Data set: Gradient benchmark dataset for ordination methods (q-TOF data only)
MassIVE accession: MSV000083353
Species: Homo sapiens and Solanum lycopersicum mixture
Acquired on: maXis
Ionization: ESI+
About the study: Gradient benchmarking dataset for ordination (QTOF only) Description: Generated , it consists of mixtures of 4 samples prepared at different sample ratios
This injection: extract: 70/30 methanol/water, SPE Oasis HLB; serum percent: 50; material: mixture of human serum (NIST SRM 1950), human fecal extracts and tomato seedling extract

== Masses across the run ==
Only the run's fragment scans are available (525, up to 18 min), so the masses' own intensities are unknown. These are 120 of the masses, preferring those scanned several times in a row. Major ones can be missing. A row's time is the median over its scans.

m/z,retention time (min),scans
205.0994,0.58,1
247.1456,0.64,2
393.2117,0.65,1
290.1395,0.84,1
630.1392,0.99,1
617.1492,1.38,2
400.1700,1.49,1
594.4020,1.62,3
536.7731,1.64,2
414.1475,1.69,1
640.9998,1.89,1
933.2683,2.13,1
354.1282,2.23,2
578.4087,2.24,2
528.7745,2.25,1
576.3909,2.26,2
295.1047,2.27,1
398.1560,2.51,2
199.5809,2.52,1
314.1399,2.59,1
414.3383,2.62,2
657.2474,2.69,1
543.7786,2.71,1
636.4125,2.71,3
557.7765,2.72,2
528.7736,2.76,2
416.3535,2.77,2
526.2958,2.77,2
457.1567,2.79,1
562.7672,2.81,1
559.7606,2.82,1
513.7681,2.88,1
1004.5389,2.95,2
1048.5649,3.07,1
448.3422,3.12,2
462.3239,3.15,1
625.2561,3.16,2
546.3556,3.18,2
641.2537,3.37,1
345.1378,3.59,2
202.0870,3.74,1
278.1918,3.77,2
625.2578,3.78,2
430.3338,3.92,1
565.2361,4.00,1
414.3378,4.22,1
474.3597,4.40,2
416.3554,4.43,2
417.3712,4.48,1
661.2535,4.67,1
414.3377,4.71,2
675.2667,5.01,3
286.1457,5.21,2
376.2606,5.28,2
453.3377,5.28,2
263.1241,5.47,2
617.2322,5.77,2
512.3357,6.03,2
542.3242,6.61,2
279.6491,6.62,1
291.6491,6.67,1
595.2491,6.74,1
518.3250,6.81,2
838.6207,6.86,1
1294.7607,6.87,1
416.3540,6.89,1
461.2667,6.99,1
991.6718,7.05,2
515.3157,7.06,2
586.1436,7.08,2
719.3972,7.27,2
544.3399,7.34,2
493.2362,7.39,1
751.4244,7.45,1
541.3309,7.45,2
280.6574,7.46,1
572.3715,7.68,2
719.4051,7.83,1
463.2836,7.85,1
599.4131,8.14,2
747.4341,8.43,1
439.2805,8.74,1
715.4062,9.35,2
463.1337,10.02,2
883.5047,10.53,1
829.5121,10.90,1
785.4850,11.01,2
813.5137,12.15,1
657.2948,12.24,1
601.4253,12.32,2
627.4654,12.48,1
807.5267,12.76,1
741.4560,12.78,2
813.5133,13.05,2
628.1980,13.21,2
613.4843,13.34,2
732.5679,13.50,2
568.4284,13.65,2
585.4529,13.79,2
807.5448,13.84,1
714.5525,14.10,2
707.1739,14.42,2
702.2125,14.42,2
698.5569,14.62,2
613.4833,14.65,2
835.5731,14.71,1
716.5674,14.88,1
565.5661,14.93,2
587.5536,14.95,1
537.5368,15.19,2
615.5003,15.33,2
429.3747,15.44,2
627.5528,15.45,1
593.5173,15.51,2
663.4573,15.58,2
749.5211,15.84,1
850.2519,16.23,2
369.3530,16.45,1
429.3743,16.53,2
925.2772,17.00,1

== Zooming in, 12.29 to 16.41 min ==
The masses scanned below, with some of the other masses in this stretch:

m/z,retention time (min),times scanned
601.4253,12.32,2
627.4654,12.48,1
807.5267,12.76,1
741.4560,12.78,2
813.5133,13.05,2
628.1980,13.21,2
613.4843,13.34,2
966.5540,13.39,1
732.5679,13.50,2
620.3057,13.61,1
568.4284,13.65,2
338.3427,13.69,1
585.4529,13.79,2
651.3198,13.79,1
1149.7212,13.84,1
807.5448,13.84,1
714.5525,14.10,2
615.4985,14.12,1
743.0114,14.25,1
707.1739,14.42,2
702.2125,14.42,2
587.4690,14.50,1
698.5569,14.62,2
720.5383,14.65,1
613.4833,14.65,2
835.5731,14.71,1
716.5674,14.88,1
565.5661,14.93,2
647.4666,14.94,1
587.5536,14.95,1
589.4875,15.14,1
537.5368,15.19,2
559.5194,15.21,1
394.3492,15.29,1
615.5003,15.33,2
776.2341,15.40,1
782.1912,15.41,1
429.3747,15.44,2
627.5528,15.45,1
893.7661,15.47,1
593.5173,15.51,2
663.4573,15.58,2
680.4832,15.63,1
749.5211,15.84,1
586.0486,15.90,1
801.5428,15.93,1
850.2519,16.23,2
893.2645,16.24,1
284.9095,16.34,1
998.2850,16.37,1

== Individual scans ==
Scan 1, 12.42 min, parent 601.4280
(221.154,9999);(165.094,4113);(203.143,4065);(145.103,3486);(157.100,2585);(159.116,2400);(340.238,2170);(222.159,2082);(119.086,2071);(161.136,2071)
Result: Best ion formula, uncertain: C40H57O4+. This scan alone may not settle the call.

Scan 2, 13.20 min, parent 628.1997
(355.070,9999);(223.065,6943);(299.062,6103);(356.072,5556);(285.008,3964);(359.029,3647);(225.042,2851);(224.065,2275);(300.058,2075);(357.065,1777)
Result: Reads as siloxane background ion.

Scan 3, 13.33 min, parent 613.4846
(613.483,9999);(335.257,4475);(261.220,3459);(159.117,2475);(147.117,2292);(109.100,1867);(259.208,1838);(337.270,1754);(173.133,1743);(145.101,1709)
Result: Ion formula C39H65O5+; adduct and structure open. This scan alone may not settle the call.

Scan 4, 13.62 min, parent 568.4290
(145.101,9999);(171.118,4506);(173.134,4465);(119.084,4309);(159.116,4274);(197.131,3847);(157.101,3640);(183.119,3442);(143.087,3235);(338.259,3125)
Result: Fragments with one fitting formula: 159.116 C12H15+, 157.101 C12H13+, 145.101 C11H13+.

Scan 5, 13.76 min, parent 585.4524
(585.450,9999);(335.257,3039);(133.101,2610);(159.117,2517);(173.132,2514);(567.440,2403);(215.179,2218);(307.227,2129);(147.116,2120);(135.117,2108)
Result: Ion formula C37H61O5+; adduct and structure open. Likely class: Glycerolipids.
Peak formulas, by exact mass:
- 133.101: C10H13+
- 135.117: C10H15+
- 147.116: C11H15+
- 159.117: C12H15+
- 173.132: C13H17+
- 215.179: C16H23+
- 307.227: C19H31O3+
- 335.257: C21H35O3+
- 567.440: C37H59O4+ (H2O lost)
- 585.450: C37H61O5+ precursor

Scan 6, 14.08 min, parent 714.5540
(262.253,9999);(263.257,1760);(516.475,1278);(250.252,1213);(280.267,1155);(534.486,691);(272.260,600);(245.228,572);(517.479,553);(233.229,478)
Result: A weak lead: HexCer 34:2;O3, C40H75NO9, [M+H]+. This scan alone may not settle the call.
Peak formulas, by exact mass:
- 250.252: C17H32N+
- 262.253: C18H32N+
- 534.486: C34H64NO3+

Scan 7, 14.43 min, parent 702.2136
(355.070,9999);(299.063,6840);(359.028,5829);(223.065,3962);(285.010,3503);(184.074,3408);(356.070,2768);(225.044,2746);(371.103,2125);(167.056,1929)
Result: Reads as siloxane background ion.

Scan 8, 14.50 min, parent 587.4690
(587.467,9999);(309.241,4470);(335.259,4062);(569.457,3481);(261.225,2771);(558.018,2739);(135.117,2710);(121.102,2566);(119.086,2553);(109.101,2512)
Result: Ion formula C37H63O5+; adduct and structure open. Likely class: Glycerolipids.
Peak formulas, by exact mass:
- 109.101: C8H13+
- 119.086: C9H11+
- 121.102: C9H13+
- 135.117: C10H15+
- 309.241: C19H33O3+
- 335.259: C21H35O3+
- 569.457: C37H61O4+ (H2O lost)
- 587.467: C37H63O5+ precursor

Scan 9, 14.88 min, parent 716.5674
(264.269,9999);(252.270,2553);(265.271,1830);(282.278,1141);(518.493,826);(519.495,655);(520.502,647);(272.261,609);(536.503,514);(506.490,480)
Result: [M+H]+ of HexCer 34:1;O3, C40H77NO9.
Peak formulas, by exact mass:
- 252.270: C17H34N+
- 264.269: C18H34N+
- 506.490: C33H64NO2+
- 518.493: C34H64NO2+
- 519.495: C38H63+
- 536.503: C34H66NO3+

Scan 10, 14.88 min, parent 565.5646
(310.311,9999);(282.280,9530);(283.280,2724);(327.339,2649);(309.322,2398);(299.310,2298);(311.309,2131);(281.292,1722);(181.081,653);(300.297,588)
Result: Likely N-[2-(hexadecanoylamino)ethyl]octadecanamide, CCCCCCCCCCCCCCCCCC(=O)NCCNC(=O)CCCCCCCCCCCCCCC or a close isomer (C36H72N2O2, [M+H]+). Likely class: Fatty Acyls. This scan alone may not settle the call.
Peak formulas, by exact mass:
- 282.280: C18H36NO+
- 310.311: C20H40NO+

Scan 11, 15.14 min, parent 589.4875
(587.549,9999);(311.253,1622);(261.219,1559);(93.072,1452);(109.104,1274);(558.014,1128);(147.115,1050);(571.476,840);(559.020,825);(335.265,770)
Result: Best ion formula, uncertain: C37H65O5+. This scan alone may not settle the call. Some main peaks are unassigned, so the spectrum may be mixed.

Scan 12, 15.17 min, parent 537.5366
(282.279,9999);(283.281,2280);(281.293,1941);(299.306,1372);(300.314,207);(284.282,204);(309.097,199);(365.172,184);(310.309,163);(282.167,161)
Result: [M+H]+ of C34H68N2O2; a weak lead is N-[2-(hexadecanoylamino)ethyl]hexadecanamide, CCCCCCCCCCCCCCCC(=O)NCCNC(=O)CCCCCCCCCCCCCCC or something close to it.
Candidates for C34H68N2O2 [M+H]+, with the chance of each:
- N-[2-(hexadecanoylamino)ethyl]hexadecanamide, CCCCCCCCCCCCCCCC(=O)NCCNC(=O)CCCCCCCCCCCCCCC, p=0.49
- none of these, p=0.51
Peak formulas, by exact mass:
- 282.279: C18H36NO+
- 299.306: C18H39N2O+

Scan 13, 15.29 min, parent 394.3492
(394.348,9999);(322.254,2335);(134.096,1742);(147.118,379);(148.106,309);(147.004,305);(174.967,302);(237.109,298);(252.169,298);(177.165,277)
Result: [M+H]+ of C28H43N, probably DODPA, CC(C)(C)CC(C)(C)c1ccc(Nc2ccc(C(C)(C)CC(C)(C)C)cc2)cc1.
Candidates for C28H43N [M+H]+, with the chance of each:
- DODPA, CC(C)(C)CC(C)(C)c1ccc(Nc2ccc(C(C)(C)CC(C)(C)C)cc2)cc1, p=0.75
- CCC(C)CC(C)(C)c1ccc(Nc2ccc(C(C)(C)CC(C)(C)C)cc2)cc1, p=0.07
- none of these, p=0.18
Peak formulas, by exact mass:
- 134.096: C9H12N+
- 177.165: C13H21+
- 322.254: C23H32N+ (*C(C)(C)c1ccc(Nc2ccc(C(C)(C)CC(C)(C)C)cc2)cc1)
- 394.348: C28H44N+ precursor

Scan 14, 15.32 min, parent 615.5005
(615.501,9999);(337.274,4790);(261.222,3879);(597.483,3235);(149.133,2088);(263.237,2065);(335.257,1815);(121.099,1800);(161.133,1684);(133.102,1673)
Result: Best ion formula, uncertain: C39H67O5+.

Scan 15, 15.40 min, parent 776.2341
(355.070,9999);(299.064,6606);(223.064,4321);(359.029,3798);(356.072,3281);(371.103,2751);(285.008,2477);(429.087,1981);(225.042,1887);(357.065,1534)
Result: Reads as siloxane background ion.

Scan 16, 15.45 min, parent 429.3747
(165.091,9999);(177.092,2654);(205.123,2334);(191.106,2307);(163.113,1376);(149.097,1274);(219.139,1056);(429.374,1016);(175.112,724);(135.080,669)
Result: C29H49O2+; most likely C29H48O2 as [M+H]+. No structure assigned. Likely class: Prenol lipids.
Peak formulas, by exact mass:
- 135.080: C9H11O+
- 149.097: C10H13O+
- 165.091: C10H13O2+
- 175.112: C12H15O+
- 177.092: C11H13O2+
- 191.106: C12H15O2+
- 205.123: C13H17O2+
- 219.139: C14H19O2+
- 429.374: C29H49O2+ precursor

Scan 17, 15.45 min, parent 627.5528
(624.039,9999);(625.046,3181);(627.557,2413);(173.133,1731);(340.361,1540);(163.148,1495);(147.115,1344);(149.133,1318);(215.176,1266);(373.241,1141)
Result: Best ion formula, uncertain: C45H71O+. Some main peaks are unassigned, so the spectrum may be mixed.

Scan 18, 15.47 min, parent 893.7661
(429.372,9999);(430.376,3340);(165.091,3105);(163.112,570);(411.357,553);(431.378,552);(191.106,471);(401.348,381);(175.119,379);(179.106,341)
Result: Ion formula C58H101O6+; adduct and structure open.
Peak formulas, by exact mass:
- 163.112: C11H15O+
- 165.091: C10H13O2+
- 191.106: C12H15O2+
- 429.372: C29H49O2+

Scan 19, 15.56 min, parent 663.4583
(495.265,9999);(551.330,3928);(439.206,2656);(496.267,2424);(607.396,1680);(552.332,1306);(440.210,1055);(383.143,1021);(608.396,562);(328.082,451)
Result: [M+H]+ of C42H63O4P, probably Tris(2,4-di-tert-butylphenyl)phosphate, CC(C)(C)c1ccc(OP(=O)(Oc2ccc(C(C)(C)C)cc2C(C)(C)C)Oc2ccc(C(C)(C)C)cc2C(C)(C)C)c(C(C)(C)C)c1.
Candidates for C42H63O4P [M+H]+, with the chance of each:
- Tris(2,4-di-tert-butylphenyl)phosphate, CC(C)(C)c1ccc(OP(=O)(Oc2ccc(C(C)(C)C)cc2C(C)(C)C)Oc2ccc(C(C)(C)C)cc2C(C)(C)C)c(C(C)(C)C)c1, p=0.82
- none of these, p=0.18
Peak formulas, by exact mass:
- 439.206: C26H32O4P+
- 495.265: C30H40O4P+
- 551.330: C34H48O4P+

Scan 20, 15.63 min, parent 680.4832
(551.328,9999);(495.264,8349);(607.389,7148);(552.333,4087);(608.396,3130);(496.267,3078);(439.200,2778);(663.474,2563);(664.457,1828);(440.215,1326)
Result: Comes out with scan 19, and the two masses fit one molecule, C42H63O4P, as [M+H]+ there and [M+NH4]+ here. That would make the ion C42H67NO4P+.
Peak formulas, by exact mass:
- 495.264: C30H40O4P+
- 551.328: C34H48O4P+
- 607.389: C38H56O4P+ (C4H11N lost)
- 608.396: C38H57O4P+•
- 663.474: C42H66NO3P+•

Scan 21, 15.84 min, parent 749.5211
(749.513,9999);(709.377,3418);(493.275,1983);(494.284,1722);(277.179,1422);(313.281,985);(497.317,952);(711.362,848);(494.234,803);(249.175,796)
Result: Best ion formula, uncertain: C41H74NaO10+.

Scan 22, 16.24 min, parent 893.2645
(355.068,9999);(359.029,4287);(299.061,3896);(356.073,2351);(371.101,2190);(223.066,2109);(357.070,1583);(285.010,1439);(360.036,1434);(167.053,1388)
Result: Reads as siloxane background ion.

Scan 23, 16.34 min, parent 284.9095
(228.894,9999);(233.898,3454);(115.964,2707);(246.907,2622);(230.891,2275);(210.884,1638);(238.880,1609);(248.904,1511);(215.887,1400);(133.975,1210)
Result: Reads as inorganic or metal-containing ion.

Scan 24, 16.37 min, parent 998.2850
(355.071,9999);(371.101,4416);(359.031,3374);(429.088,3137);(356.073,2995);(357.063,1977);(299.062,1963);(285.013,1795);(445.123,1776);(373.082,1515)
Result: Reads as siloxane background ion.

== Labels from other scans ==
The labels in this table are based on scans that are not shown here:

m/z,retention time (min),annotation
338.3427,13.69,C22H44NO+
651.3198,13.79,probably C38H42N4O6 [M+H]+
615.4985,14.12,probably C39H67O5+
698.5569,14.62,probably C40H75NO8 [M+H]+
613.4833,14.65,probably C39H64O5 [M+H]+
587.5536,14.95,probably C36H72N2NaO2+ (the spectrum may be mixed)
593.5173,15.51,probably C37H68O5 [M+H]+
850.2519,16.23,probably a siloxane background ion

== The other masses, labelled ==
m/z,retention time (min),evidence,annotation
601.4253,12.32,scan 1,tentatively C40H57O4+
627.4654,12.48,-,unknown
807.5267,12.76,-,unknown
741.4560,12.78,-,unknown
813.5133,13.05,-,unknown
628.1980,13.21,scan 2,probably a siloxane background ion
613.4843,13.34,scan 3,probably C39H65O5+
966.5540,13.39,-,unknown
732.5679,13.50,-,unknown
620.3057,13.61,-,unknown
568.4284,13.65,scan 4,unknown
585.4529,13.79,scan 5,C37H61O5+
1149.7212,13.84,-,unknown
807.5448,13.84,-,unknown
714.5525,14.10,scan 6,"tentatively HexCer 34:2;O3, C40H75NO9 [M+H]+"
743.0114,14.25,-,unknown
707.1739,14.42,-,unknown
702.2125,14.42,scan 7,probably a siloxane background ion
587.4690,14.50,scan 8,C37H63O5+
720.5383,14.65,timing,probably [M+Na]+ of the molecule that gives 698.5569 (C40H75NO8)
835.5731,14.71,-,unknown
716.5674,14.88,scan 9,"HexCer 34:1;O3, C40H77NO9 [M+H]+"
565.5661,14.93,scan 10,"likely N-[2-(hexadecanoylamino)ethyl]octadecanamide or an isomer, C36H72N2O2 [M+H]+, usually a lab contaminant"
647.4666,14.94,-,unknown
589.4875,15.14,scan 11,tentatively C37H65O5+ (the spectrum may be mixed)
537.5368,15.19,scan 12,"tentatively N-[2-(hexadecanoylamino)ethyl]hexadecanamide or an isomer, C34H68N2O2 [M+H]+, usually a lab contaminant"
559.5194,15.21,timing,"probably [M+Na]+ of the molecule that gives 537.5368 (tentatively N-[2-(hexadecanoylamino)ethyl]hexadecanamide or an isomer), usually a lab contaminant"
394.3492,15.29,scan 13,"likely DODPA, C28H43N [M+H]+, usually a lab contaminant"
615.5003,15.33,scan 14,tentatively C39H67O5+
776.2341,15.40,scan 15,probably a siloxane background ion
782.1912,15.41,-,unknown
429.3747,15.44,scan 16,probably C29H48O2 [M+H]+
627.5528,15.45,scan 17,tentatively C45H71O+ (the spectrum may be mixed)
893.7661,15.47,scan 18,C58H101O6+
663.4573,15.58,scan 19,"likely Tris(2,4-di-tert-butylphenyl)phosphate, C42H63O4P [M+H]+, usually a lab contaminant"
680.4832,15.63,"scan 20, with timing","probably [M+NH4]+ of the molecule that gives 663.4573 (likely Tris(2,4-di-tert-butylphenyl)phosphate), usually a lab contaminant"
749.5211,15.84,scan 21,tentatively C41H74NaO10+
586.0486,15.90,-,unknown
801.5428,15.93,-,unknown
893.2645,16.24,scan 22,probably a siloxane background ion
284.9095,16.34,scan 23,probably an inorganic or metal-containing ion
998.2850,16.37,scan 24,probably a siloxane background ion

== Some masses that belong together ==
- At 14.62 min, 2 masses probably come from one molecule, C40H75NO8: 698.5569 [M+H]+ and 720.5383 [M+Na]+.
- At 15.19 min, 2 masses probably come from one molecule, tentatively N-[2-(hexadecanoylamino)ethyl]hexadecanamide or an isomer (C34H68N2O2), usually a lab contaminant: 537.5368 [M+H]+ and 559.5194 [M+Na]+.
- At 15.58 min, 2 masses probably come from one molecule, likely Tris(2,4-di-tert-butylphenyl)phosphate (C42H63O4P), usually a lab contaminant: 663.4573 [M+H]+ and 680.4832 [M+NH4]+.